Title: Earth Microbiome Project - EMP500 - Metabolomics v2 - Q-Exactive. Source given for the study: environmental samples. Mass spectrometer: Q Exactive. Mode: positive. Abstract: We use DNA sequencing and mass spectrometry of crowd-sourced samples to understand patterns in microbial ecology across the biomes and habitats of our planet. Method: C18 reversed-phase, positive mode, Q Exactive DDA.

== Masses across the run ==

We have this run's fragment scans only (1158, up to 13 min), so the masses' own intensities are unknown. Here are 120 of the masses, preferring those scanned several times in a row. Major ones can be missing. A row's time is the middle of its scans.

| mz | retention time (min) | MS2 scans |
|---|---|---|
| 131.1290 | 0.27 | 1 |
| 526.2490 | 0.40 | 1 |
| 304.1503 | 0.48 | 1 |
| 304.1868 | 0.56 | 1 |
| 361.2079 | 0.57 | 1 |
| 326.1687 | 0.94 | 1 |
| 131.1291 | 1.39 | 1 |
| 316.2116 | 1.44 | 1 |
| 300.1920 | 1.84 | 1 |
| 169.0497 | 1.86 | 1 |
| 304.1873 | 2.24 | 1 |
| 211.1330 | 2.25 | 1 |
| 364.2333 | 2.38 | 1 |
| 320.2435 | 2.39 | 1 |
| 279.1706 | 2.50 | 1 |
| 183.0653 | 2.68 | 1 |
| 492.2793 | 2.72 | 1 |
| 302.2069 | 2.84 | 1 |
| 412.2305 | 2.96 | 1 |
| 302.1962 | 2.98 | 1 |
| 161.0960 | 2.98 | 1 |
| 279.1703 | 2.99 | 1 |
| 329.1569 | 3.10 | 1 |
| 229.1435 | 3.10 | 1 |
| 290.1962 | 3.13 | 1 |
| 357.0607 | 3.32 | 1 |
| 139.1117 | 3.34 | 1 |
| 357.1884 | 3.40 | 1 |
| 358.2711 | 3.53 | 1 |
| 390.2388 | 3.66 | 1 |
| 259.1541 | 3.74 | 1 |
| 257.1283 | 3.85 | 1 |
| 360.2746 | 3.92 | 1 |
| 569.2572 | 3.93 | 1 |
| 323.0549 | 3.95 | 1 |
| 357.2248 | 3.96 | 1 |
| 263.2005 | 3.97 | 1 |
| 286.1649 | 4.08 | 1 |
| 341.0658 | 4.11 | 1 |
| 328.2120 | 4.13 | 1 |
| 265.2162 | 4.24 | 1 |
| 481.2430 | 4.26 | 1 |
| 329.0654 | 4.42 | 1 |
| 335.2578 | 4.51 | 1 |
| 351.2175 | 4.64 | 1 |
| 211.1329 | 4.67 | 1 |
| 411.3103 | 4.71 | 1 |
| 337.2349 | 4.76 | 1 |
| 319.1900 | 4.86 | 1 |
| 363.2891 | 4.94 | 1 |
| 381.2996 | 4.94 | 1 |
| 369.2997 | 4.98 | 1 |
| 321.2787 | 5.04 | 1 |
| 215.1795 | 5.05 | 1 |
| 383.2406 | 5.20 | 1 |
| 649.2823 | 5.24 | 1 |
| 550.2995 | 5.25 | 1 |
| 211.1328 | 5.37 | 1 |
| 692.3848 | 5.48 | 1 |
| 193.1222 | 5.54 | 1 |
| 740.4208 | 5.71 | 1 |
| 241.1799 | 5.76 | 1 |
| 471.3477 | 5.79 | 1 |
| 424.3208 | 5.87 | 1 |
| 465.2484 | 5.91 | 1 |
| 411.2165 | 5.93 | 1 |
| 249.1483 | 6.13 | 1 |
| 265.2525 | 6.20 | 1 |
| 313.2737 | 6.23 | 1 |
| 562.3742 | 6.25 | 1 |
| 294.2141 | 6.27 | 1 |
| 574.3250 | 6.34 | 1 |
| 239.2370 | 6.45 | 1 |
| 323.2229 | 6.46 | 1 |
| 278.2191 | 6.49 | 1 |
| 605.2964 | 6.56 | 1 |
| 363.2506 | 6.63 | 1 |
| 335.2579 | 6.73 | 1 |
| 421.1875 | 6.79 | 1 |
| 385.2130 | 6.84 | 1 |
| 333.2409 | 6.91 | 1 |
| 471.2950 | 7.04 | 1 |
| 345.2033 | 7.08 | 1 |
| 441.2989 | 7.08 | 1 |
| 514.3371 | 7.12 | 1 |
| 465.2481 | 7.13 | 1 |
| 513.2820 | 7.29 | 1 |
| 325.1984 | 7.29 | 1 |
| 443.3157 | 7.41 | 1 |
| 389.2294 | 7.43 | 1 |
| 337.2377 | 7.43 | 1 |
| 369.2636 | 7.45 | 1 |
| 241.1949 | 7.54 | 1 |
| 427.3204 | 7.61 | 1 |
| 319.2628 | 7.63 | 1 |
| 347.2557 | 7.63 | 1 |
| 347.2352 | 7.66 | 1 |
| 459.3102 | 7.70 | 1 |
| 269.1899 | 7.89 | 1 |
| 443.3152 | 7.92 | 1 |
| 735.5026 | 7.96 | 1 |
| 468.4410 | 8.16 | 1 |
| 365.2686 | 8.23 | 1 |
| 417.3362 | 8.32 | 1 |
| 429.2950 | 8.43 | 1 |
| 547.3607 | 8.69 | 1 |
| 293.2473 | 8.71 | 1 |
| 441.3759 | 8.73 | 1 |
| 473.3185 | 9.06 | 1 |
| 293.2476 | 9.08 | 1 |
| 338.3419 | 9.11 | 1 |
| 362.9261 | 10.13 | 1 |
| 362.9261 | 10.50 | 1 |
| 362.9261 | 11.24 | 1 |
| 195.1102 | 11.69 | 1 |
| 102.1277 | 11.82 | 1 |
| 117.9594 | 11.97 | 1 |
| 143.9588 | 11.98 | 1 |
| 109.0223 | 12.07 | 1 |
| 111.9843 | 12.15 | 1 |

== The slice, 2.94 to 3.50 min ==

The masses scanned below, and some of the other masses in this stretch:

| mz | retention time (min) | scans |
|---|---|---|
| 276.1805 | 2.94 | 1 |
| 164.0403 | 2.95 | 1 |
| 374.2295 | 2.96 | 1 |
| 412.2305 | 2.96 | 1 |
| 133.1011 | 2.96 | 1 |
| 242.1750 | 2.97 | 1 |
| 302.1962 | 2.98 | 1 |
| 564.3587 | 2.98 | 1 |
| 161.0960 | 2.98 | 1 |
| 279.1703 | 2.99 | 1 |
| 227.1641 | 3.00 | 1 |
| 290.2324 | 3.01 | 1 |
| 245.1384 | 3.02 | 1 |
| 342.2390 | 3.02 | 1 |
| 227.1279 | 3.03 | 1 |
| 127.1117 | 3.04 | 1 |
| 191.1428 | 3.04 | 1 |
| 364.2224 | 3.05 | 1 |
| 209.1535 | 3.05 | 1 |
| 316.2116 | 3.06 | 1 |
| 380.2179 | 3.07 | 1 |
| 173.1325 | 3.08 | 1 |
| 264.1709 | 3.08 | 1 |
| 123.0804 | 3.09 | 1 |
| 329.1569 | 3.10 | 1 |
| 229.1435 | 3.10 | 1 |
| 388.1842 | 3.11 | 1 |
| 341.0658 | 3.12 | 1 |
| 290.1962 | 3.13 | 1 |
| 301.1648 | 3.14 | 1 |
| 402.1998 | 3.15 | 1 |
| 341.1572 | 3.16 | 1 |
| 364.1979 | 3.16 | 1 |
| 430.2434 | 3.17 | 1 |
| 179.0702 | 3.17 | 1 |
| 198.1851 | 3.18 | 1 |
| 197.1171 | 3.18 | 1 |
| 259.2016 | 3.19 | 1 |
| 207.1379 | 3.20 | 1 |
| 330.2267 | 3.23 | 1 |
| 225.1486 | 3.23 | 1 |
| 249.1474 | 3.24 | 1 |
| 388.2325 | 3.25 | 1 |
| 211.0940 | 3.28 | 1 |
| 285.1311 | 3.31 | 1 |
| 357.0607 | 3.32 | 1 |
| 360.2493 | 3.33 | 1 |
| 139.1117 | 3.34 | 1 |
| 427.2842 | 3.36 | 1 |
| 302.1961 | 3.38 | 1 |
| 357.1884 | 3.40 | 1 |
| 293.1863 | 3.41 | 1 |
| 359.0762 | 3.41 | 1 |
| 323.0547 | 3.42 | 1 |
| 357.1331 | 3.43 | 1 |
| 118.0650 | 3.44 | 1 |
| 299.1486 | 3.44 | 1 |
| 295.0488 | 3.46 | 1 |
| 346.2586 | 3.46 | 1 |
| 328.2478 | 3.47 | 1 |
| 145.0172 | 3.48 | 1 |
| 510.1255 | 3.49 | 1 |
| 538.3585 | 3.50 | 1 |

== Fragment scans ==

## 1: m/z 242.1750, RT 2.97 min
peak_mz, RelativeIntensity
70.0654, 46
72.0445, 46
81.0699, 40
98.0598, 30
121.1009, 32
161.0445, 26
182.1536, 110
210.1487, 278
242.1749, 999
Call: Ion formula C13H24NO3+; adduct and structure open.
Assigned peaks: 70.0654 C4H8N+ (C9H16O3 lost); 72.0445 C3H6NO+ (C10H18O2 lost); 81.0699 C6H9+ (C7H15NO3 lost); 98.0598 C5H8NO+ (C8H16O2 lost); 182.1536 C11H20NO+ (C2H4O2 lost); 210.1487 C12H20NO2+ (CH4O lost); 242.1749 precursor

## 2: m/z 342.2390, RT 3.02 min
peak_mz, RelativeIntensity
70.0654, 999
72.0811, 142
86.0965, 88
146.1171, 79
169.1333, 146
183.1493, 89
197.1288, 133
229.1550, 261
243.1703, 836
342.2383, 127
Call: Ion C17H32N3O4+, likely [M+H]+ of C17H31N3O4; structure open.
Assigned peaks: 70.0654 C4H8N+; 72.0811 C4H10N+; 86.0965 C5H12N+; 146.1171 C7H16NO2+ (C10H16N2O2 lost); 169.1333 C9H17N2O+ (C8H15NO3 lost); 183.1493 C10H19N2O+ (C7H13NO3 lost); 197.1288 C10H17N2O2+ (C7H15NO2 lost); 229.1550 C11H21N2O3+ (C6H11NO lost); 243.1703 C12H23N2O3+ (C5H9NO lost); 342.2383 precursor

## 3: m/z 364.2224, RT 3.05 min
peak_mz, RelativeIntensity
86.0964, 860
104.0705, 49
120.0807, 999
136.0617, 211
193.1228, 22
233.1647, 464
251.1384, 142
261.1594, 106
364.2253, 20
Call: Comes out with scan 2, and the two masses fit one molecule, C17H31N3O4, as [M+H]+ there and [M+Na]+ here. From this scan alone: Ion C19H30N3O4+, likely [M+H]+ of C19H29N3O4; structure open.
Assigned peaks: 86.0964 C5H12N+; 104.0705 C4H10NO2+; 120.0807 C8H10N+; 233.1647 C14H21N2O+ (C5H9NO3 lost); 251.1384 C13H19N2O3+ (C6H11NO lost); 261.1594 C15H21N2O2+ (C4H9NO2 lost); 364.2253 precursor

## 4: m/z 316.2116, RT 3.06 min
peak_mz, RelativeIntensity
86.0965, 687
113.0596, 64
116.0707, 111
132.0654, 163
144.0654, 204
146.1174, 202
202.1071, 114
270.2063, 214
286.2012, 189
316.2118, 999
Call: Ion formula C16H30NO5+; adduct and structure open.
Assigned peaks: 86.0965 C5H12N+; 113.0596 C6H9O2+; 116.0707 C5H10NO2+; 132.0654 C5H10NO3+ (C11H20O2 lost); 144.0654 C6H10NO3+ (C10H20O2 lost); 146.1174 C7H16NO2+ (C9H14O3 lost); 202.1071 C9H16NO4+ (C7H14O lost); 270.2063 C15H28NO3+ (CH2O2 lost); 286.2012 C15H28NO4+ (CH2O lost); 316.2118 precursor

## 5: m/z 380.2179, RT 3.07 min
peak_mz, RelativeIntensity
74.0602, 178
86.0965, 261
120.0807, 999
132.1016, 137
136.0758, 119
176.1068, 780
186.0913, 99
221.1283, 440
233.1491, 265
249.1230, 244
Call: Tentatively Phe-Leu-Thr, CC(C)CC(NC(=O)C(N)Cc1ccccc1)C(=O)NC(C(=O)O)C(C)O or a related isomer (C19H29N3O5, [M+H]+).
Assigned peaks: 74.0602 C3H8NO+; 86.0965 C5H12N+; 120.0807 C8H10N+; 132.1016 C6H14NO2+; 136.0758 C8H10NO+; 176.1068 C11H14NO+; 186.0913 C12H12NO+ (C7H18N2O4 lost); 221.1283 C12H17N2O2+ (C7H13NO3 lost); 233.1491 C10H21N2O4+ (C9H9NO lost); 249.1230 C13H17N2O3+ (C6H13NO2 lost)

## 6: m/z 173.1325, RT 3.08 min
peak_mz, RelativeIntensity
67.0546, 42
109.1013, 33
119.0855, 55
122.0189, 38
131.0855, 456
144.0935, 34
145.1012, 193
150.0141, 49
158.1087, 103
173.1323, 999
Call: Ion formula C13H17+; adduct and structure open.
Assigned peaks: 67.0546 C5H7+ (C8H10 lost); 109.1013 C8H13+ (C5H4 lost); 119.0855 C9H11+ (C4H6 lost); 158.1087 C12H14+•; 173.1323 precursor

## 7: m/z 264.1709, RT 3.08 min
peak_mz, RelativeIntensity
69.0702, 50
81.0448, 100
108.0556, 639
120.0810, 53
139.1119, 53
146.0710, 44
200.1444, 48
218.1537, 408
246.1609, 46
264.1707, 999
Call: Tentative formulas, best first: C14H22N3O2+ 0.85. The first would be C14H21N3O2 as [M+H]+. Assuming C14H22N3O2+: fragments: 246.1609 C14H20N3O+, 146.0710 C8H8N3+, 139.1119 C9H15O+, 120.0810 C8H10N+, 108.0556 C5H6N3+, 81.0448 C4H5N2+, 69.0702 C5H9+.

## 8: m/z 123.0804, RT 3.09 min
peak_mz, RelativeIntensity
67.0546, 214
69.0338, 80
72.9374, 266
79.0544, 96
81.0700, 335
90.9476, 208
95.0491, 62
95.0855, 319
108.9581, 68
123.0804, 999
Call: Ion formula C8H11O+; adduct and structure open.
Assigned peaks: 67.0546 C5H7+ (C3H4O lost); 69.0338 C4H5O+ (C4H6 lost); 79.0544 C6H7+ (C2H4O lost); 81.0700 C6H9+ (C2H2O lost); 95.0491 C6H7O+ (C2H4 lost); 95.0855 C7H11+ (CO lost); 123.0804 precursor

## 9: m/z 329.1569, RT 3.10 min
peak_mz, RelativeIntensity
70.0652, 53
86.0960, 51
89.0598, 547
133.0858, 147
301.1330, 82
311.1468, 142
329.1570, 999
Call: Tentative formulas, best first: C14H26NaO7+ 0.51. The first would be C14H26O7 as [M+Na]+. Assuming C14H26NaO7+: fragment formulas: 311.1468 C14H24NaO6+, 89.0598 C4H9O2+. Precursor loses H2O to 311.1468.

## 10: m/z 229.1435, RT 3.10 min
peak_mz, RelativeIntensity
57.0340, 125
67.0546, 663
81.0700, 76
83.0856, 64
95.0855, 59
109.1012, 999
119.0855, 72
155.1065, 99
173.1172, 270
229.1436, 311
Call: Ion C12H21O4+, likely [M+H]+ of C12H20O4; structure open.
Assigned peaks: 57.0340 C3H5O+ (C9H16O3 lost); 67.0546 C5H7+ (C7H14O4 lost); 81.0700 C6H9+ (C6H12O4 lost); 83.0856 C6H11+ (C6H10O4 lost); 95.0855 C7H11+ (C5H10O4 lost); 109.1012 C8H13+ (C4H8O4 lost); 119.0855 C9H11+; 155.1065 C9H15O2+ (C3H6O2 lost); 173.1172 C9H17O3+ (C3H4O lost); 229.1436 precursor

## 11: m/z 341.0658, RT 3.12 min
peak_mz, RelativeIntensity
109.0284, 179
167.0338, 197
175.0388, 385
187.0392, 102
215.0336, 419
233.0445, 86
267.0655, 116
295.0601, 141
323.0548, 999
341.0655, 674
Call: Ion formula C18H13O7+; adduct and structure open.
Assigned peaks: 109.0284 C6H5O2+; 167.0338 C8H7O4+ (C10H6O3 lost); 175.0388 C10H7O3+ (C8H6O4 lost); 187.0392 C11H7O3+ (C7H6O4 lost); 215.0336 C12H7O4+ (C6H6O3 lost); 233.0445 C12H9O5+ (C6H4O2 lost); 267.0655 C16H11O4+ (C2H2O3 lost); 295.0601 C17H11O5+ (CH2O2 lost); 323.0548 C18H11O6+ (H2O lost); 341.0655 precursor

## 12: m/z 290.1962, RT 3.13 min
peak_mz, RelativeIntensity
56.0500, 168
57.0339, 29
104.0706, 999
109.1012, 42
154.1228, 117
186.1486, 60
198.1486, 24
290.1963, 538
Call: Level 4: C14H28NO5+.
Assigned peaks: 56.0500 C3H6N+; 104.0706 C4H10NO2+ (C10H18O3 lost); 109.1012 C8H13+ (C6H15NO5 lost); 154.1228 C9H16NO+ (C5H12O4 lost); 186.1486 C10H20NO2+ (C4H8O3 lost); 290.1963 precursor

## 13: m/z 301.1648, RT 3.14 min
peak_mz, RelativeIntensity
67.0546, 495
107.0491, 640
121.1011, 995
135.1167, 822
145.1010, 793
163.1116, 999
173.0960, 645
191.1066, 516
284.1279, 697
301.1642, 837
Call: Ion formula C15H25O6+; adduct and structure open.
Assigned peaks: 67.0546 C5H7+; 107.0491 C7H7O+ (C8H18O5 lost); 163.1116 C11H15O+ (C4H10O5 lost); 173.0960 C12H13O+; 191.1066 C12H15O2+; 301.1642 precursor

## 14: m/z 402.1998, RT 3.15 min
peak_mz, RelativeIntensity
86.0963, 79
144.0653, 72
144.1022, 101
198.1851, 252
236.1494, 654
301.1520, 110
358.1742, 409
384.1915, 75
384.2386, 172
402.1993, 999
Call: Elutes with scan 5, and the two masses fit one molecule, C19H29N3O5, as [M+H]+ there and [M+Na]+ here. That would make the ion C19H29N3NaO5+.
Assigned peaks: 86.0963 C5H12N+; 144.0653 C6H10NO3+; 144.1022 C7H14NO2+; 198.1851 C12H24NO+; 236.1494 C10H22NO5+ (C9H7N2Na lost); 301.1520 C15H22N2NaO3+ (C4H7NO2 lost); 358.1742 C17H25N3NaO4+ (C2H4O lost); 402.1993 precursor
Ranked candidates for C19H29N3O5 [M+Na]+: COC(=O)C(Cc1ccccc1)NC(=O)C(NC(=O)C(N)C(C)O)C(C)C (in silico) 17%; something else 83%

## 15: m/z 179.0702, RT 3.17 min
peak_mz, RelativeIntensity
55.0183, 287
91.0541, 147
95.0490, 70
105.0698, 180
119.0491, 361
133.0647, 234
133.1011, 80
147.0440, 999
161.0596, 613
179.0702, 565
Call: C10H10O3, seen as [M+H]+. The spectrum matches Coniferyl aldehyde, COc1cc(C=CC=O)ccc1O (MSI level 2). No standard was run, so an isomer is possible. Class: Phenols.
Assigned peaks: 55.0183 C3H3O+ (C7H8O2 lost); 91.0541 C7H7+ benzyl/tropylium; 95.0490 C6H7O+ (C4H4O2 lost); 105.0698 C8H9+ (C2H2O3 lost); 119.0491 C8H7O+ (C2H4O2 lost); 133.0647 C9H9O+ (CH2O2 lost); 147.0440 C9H7O2+ coumaroyl acylium; 161.0596 C10H9O2+ (H2O lost); 179.0702 precursor

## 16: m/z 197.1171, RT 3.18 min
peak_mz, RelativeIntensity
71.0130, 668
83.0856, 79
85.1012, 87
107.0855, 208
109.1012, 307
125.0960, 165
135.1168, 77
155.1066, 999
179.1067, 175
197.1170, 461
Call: Ion formula C11H17O3+; adduct and structure open.
Assigned peaks: 71.0130 C3H3O2+ (C8H14O lost); 83.0856 C6H11+ (C5H6O3 lost); 85.1012 C6H13+ (C5H4O3 lost); 107.0855 C8H11+ (C3H6O3 lost); 109.1012 C8H13+ (C3H4O3 lost); 125.0960 C8H13O+ (C3H4O2 lost); 155.1066 C9H15O2+ (C2H2O lost); 179.1067 C11H15O2+ (H2O lost); 197.1170 precursor

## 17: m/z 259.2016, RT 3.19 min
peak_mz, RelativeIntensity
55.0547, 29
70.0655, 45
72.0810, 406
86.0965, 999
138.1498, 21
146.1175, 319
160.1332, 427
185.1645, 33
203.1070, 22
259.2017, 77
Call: Ion C13H27N2O3+, likely [M+H]+ of C13H26N2O3; structure open. Class: Carboxylic acids and derivatives.
Assigned peaks: 70.0655 C4H8N+ (C9H19NO3 lost); 72.0810 C4H10N+ (C9H17NO3 lost); 86.0965 C5H12N+ (C8H15NO3 lost); 146.1175 C7H16NO2+ (C6H11NO lost); 160.1332 C8H18NO2+ (C5H9NO lost); 259.2017 precursor
Ranked candidates for C13H26N2O3 [M+H]+: CCOC(=O)C(NC(=O)C(N)C(C)C)C(C)CC (in silico) 13%; something else 87%

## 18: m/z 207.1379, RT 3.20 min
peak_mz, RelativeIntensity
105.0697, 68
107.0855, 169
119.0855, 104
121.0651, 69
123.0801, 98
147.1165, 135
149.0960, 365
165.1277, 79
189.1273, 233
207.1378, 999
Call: Ion formula C13H19O2+; adduct and structure open.
Assigned peaks: 105.0697 C8H9+ (C5H10O2 lost); 107.0855 C8H11+ (C5H8O2 lost); 119.0855 C9H11+ (C4H8O2 lost); 121.0651 C8H9O+ (C5H10O lost); 123.0801 C8H11O+ (C5H8O lost); 149.0960 C10H13O+ (C3H6O lost); 165.1277 C11H17O+ (C2H2O lost); 189.1273 C13H17O+ (H2O lost); 207.1378 precursor

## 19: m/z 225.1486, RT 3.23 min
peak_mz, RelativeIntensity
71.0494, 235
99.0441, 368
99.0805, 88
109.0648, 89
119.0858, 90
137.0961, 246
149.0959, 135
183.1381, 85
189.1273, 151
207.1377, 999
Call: Ion C13H21O3+, likely [M+H]+ of C13H20O3; structure open.
Assigned peaks: 71.0494 C4H7O+ (C9H14O2 lost); 99.0441 C5H7O2+ (C8H14O lost); 99.0805 C6H11O+ (C7H10O2 lost); 109.0648 C7H9O+ (C6H12O2 lost); 119.0858 C9H11+ (C4H10O3 lost); 137.0961 C9H13O+ (C4H8O2 lost); 149.0959 C10H13O+ (C3H8O2 lost); 183.1381 C11H19O2+ (C2H2O lost); 189.1273 C13H17O+ (2 H2O lost); 207.1377 C13H19O2+ (H2O lost)

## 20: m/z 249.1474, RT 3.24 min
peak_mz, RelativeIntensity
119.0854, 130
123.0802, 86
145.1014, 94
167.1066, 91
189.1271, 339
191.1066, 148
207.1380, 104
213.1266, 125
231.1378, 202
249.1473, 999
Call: Ion formula C15H21O3+; adduct and structure open.
Assigned peaks: 119.0854 C9H11+ (C6H10O3 lost); 123.0802 C8H11O+ (C7H10O2 lost); 167.1066 C10H15O2+ (C5H6O lost); 189.1271 C13H17O+ (C2H4O2 lost); 191.1066 C12H15O2+ (C3H6O lost); 207.1380 C13H19O2+ (C2H2O lost); 213.1266 C15H17O+ (2 H2O lost); 231.1378 C15H19O2+ (H2O lost); 249.1473 precursor

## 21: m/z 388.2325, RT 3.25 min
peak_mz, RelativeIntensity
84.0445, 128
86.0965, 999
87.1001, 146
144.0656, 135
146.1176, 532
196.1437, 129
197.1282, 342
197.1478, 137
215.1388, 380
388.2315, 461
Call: Small ions: 146.1176 C7H16NO2+, 144.0656 C6H10NO3+, 86.0965 C5H12N+, 84.0445 C4H6NO+.

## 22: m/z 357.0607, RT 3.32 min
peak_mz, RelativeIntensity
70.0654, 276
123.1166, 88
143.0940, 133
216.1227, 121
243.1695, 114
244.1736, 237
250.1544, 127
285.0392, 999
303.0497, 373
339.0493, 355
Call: Tentative formulas, best first: C10H19N2O8P2+ 0.83. The first would be C10H18N2O8P2 as [M+H]+. Assuming C10H19N2O8P2+: assigned ions: 339.0493 C10H17N2O7P2+, 303.0497 C7H17N2O7P2+, 285.0392 C7H15N2O6P2+, 123.1166 C9H15+, 70.0654 C4H8N+. Precursor loses H2O to 339.0493.

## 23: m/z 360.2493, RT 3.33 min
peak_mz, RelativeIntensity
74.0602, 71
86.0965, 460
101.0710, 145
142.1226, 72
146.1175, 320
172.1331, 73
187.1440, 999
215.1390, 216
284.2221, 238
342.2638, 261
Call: Ion C17H34N3O5+, likely [M+H]+ of C17H33N3O5; structure open. Class: Polypeptides.
Assigned peaks: 74.0602 C3H8NO+; 86.0965 C5H12N+; 101.0710 C4H9N2O+; 142.1226 C8H16NO+; 146.1175 C7H16NO2+; 172.1331 C9H18NO2+ (C8H16N2O3 lost); 187.1440 C9H19N2O2+ (C8H15NO3 lost); 215.1390 C10H19N2O3+ (C7H15NO2 lost); 284.2221 C16H30NO3+ (CH4N2O2 lost)

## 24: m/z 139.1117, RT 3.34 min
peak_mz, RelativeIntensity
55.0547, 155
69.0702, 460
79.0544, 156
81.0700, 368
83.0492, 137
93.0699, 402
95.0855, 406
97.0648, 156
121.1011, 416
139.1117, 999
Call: Ion formula C9H15O+; adduct and structure open.
Assigned peaks: 55.0547 C4H7+ (C5H8O lost); 69.0702 C5H9+ (C4H6O lost); 79.0544 C6H7+ (C3H8O lost); 81.0700 C6H9+ (C3H6O lost); 83.0492 C5H7O+ (C4H8 lost); 93.0699 C7H9+ (C2H6O lost); 95.0855 C7H11+ (C2H4O lost); 97.0648 C6H9O+ (C3H6 lost); 139.1117 precursor

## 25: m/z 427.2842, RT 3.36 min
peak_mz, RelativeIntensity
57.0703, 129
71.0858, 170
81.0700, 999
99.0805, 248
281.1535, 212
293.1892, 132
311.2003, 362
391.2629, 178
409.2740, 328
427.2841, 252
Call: Ion formula C27H39O4+; adduct and structure open. Class: Steroids and steroid derivatives.
Assigned peaks: 57.0703 C4H9+; 71.0858 C5H11+; 81.0700 C6H9+; 99.0805 C6H11O+; 281.1535 C19H21O2+ (C8H18O2 lost); 293.1892 C21H25O+ (C6H14O3 lost); 311.2003 C21H27O2+ (C6H12O2 lost); 391.2629 C27H35O2+ (2 H2O lost); 409.2740 C27H37O3+ (H2O lost); 427.2841 precursor

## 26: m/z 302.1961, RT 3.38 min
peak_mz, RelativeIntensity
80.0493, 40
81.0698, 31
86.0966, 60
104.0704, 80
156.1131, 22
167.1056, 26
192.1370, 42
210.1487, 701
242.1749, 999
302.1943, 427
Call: Ion C15H28NO5+, likely [M+H]+ of C15H27NO5; structure open.
Assigned peaks: 80.0493 C5H6N+; 86.0966 C5H12N+; 104.0704 C4H10NO2+ (C11H18O3 lost); 210.1487 C12H20NO2+ (C3H8O3 lost); 242.1749 C13H24NO3+ (C2H4O2 lost); 302.1943 precursor

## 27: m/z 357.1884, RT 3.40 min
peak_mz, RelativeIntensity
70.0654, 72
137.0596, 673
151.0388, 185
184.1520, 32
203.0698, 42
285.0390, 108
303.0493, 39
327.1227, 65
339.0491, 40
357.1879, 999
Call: Small ions: 137.0596 C8H9O2+, 70.0654 C4H8N+.

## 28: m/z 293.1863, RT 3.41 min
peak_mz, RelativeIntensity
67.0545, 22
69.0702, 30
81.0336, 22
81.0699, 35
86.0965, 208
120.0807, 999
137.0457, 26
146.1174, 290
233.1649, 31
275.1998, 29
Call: Ion C16H25N2O3+, likely [M+H]+ of C16H24N2O3; structure open. Class: Carboxylic acids and derivatives.
Assigned peaks: 86.0965 C5H12N+; 120.0807 C8H10N+ (C8H15NO3 lost); 146.1174 C7H16NO2+ (C9H9NO lost)
Ranked candidates for C16H24N2O3 [M+H]+: COC(=O)C(CC(C)C)NC(=O)C(N)Cc1ccccc1 46%; COC(=O)C(Cc1ccccc1)NC(=O)C(N)CC(C)C 7%; CCC(C)C(NC(=O)C(N)Cc1ccccc1)C(=O)OC (in silico) 3%; something else 44%

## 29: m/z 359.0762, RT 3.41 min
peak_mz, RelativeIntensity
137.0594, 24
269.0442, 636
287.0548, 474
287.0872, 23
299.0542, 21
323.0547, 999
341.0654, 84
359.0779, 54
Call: Ion formula C18H15O8+; adduct and structure open.
Assigned peaks: 269.0442 C15H9O5+ (C3H6O3 lost); 287.0548 C15H11O6+ (C3H4O2 lost); 323.0547 C18H11O6+ (2 H2O lost); 341.0654 C18H13O7+ (H2O lost); 359.0779 precursor

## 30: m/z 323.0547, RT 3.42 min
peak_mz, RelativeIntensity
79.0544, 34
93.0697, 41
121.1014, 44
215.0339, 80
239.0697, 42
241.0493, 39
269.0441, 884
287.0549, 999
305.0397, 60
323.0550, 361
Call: Ion formula C18H11O6+; adduct and structure open.

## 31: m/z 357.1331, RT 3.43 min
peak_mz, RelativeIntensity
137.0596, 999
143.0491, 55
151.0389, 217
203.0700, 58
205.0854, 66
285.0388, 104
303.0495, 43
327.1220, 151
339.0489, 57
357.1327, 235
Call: Ion formula C20H21O6+; adduct and structure open.
Assigned peaks: 137.0596 C8H9O2+; 143.0491 C10H7O+; 151.0389 C8H7O3+; 203.0700 C12H11O3+ (C8H10O3 lost); 205.0854 C12H13O3+ (C8H8O3 lost); 285.0388 C15H9O6+ (C5H12 lost); 327.1220 C19H19O5+ (CH2O lost); 357.1327 precursor

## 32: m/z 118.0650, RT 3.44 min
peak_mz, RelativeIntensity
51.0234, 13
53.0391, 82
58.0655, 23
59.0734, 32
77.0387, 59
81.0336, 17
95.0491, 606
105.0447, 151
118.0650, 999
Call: Best ion formula, uncertain: C8H8N+.

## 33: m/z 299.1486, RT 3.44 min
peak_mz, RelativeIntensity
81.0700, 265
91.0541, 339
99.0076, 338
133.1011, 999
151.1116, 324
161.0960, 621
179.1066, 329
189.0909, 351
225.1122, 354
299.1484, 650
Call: Ion C15H23O6+, likely [M+H]+ of C15H22O6; structure open.
Assigned peaks: 81.0700 C6H9+; 91.0541 C7H7+; 99.0076 C4H3O3+; 151.1116 C10H15O+ (C5H8O5 lost); 161.0960 C11H13O+ (C4H10O5 lost); 179.1066 C11H15O2+ (C4H8O4 lost); 189.0909 C12H13O2+; 225.1122 C12H17O4+ (C3H6O2 lost); 299.1484 precursor

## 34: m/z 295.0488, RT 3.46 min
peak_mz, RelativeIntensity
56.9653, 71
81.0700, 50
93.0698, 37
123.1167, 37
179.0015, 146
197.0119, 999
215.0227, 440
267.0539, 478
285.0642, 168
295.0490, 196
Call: Reads as metal adduct ion.

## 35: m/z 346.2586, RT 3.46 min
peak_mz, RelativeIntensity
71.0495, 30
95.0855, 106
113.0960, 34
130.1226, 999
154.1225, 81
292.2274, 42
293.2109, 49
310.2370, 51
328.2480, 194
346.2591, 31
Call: Ion C18H36NO5+, likely [M+H]+ of C18H35NO5; structure open. Class: Fatty Acyls.
Assigned peaks: 95.0855 C7H11+; 130.1226 C7H16NO+; 154.1225 C9H16NO+ (C9H20O4 lost); 292.2274 C18H30NO2+ (3 H2O lost); 293.2109 C18H29O3+ (2 H2O + NH3 lost); 310.2370 C18H32NO3+ (2 H2O lost); 328.2480 C18H34NO4+ (H2O lost); 346.2591 precursor

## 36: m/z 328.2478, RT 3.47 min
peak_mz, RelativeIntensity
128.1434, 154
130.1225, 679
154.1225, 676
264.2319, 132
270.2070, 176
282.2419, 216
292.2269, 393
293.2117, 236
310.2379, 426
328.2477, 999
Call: Comes out with scan 35, and together they fit one molecule, C18H35NO5, as [M+H]+ there and [M+H-H2O]+ here. The ion is then C18H34NO4+.
Assigned peaks: 128.1434 C8H18N+; 130.1225 C7H16NO+ (C11H18O3 lost); 154.1225 C9H16NO+ (C9H18O3 lost); 264.2319 C17H30NO+ (CH2O2 + H2O lost); 270.2070 C15H28NO3+ (C3H6O lost); 282.2419 C17H32NO2+ (CH2O2 lost); 292.2269 C18H30NO2+ (2 H2O lost); 293.2117 C18H29O3+ (H2O + NH3 lost); 310.2379 C18H32NO3+ (H2O lost); 328.2477 precursor

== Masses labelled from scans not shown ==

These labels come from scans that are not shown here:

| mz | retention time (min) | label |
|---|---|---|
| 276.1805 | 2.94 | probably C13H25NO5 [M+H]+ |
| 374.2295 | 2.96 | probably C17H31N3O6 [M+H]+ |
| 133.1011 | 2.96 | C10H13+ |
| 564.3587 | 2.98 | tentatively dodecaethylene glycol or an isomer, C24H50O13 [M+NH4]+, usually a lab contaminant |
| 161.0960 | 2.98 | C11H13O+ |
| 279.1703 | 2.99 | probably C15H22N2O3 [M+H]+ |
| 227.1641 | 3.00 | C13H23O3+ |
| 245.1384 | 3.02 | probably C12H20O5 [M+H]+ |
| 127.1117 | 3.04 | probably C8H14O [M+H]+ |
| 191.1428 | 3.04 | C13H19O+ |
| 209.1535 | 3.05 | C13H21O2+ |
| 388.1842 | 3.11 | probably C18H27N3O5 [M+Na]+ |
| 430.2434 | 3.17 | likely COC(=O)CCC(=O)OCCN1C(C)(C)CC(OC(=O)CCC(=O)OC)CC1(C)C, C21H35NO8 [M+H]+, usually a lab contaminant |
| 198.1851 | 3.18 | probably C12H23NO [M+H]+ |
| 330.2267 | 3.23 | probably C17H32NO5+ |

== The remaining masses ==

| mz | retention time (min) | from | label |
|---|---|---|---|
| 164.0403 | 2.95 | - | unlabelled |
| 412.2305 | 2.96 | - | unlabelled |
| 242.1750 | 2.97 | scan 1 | C13H24NO3+ |
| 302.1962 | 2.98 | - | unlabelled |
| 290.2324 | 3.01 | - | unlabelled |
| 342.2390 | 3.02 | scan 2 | probably C17H31N3O4 [M+H]+ |
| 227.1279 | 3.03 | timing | probably [M+H-H2O]+ of the molecule that gives 245.1384 (C12H20O5) |
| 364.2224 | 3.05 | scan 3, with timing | probably C19H29N3O4 [M+H]+, though it may just be [M+Na]+ of the molecule that gives 342.2390 (C17H31N3O4) |
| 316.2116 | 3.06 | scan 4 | C16H30NO5+ |
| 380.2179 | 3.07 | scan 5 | tentatively Phe-Leu-Thr or an isomer, C19H29N3O5 [M+H]+ |
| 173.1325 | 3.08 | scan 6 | C13H17+ |
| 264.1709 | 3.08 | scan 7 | unlabelled |
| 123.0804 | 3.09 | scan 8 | C8H11O+ |
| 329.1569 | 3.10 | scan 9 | unlabelled |
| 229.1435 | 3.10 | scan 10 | probably C12H20O4 [M+H]+ |
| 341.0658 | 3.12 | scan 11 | C18H13O7+ |
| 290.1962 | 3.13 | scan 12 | C14H28NO5+ |
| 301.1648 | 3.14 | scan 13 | C15H25O6+ |
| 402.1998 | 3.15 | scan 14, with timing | probably [M+Na]+ of the molecule that gives 380.2179 (tentatively Phe-Leu-Thr or an isomer) |
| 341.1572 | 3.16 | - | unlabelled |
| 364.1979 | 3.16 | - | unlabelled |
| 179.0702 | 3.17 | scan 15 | putatively Coniferyl aldehyde, C10H10O3 [M+H]+ |
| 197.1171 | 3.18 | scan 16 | C11H17O3+ |
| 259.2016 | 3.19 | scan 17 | probably C13H26N2O3 [M+H]+ |
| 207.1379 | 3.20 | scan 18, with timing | probably [M+H-H2O]+ of the molecule that gives 225.1486 (C13H20O3) |
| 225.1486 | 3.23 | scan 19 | probably C13H20O3 [M+H]+ |
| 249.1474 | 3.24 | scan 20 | C15H21O3+ |
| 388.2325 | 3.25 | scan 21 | unlabelled |
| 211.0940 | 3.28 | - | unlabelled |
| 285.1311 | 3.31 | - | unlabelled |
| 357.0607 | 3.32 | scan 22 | unlabelled |
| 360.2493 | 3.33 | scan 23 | probably C17H33N3O5 [M+H]+ |
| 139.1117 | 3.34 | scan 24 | C9H15O+ |
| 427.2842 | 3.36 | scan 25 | C27H39O4+ |
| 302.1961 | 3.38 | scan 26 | probably C15H27NO5 [M+H]+ |
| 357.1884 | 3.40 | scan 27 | unlabelled |
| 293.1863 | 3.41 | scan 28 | probably C16H24N2O3 [M+H]+ |
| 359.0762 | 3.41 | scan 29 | C18H15O8+ |
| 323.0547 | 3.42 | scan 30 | probably C18H11O6+ |
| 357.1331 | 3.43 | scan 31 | C20H21O6+ |
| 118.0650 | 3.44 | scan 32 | tentatively C8H8N+ |
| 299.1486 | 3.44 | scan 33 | probably C15H22O6 [M+H]+ |
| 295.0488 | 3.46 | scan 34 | probably a metal adduct ion |
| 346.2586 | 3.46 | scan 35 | probably C18H35NO5 [M+H]+ |
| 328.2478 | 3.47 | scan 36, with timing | probably [M+H-H2O]+ of the molecule that gives 346.2586 (C18H35NO5) |
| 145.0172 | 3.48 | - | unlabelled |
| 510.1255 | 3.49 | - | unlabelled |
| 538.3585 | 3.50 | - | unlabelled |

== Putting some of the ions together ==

- At 3.02 min, 2 masses probably come from one molecule, C12H20O5: 245.1384 [M+H]+ and 227.1279 [M+H-H2O]+.
- At 3.07 min, 2 masses probably come from one molecule, tentatively Phe-Leu-Thr or an isomer (C19H29N3O5): 380.2179 [M+H]+ and 402.1998 [M+Na]+.
- At 3.23 min, 2 masses probably come from one molecule, C13H20O3: 225.1486 [M+H]+ and 207.1379 [M+H-H2O]+.
- At 3.46 min, 2 masses probably come from one molecule, C18H35NO5: 346.2586 [M+H]+ and 328.2478 [M+H-H2O]+.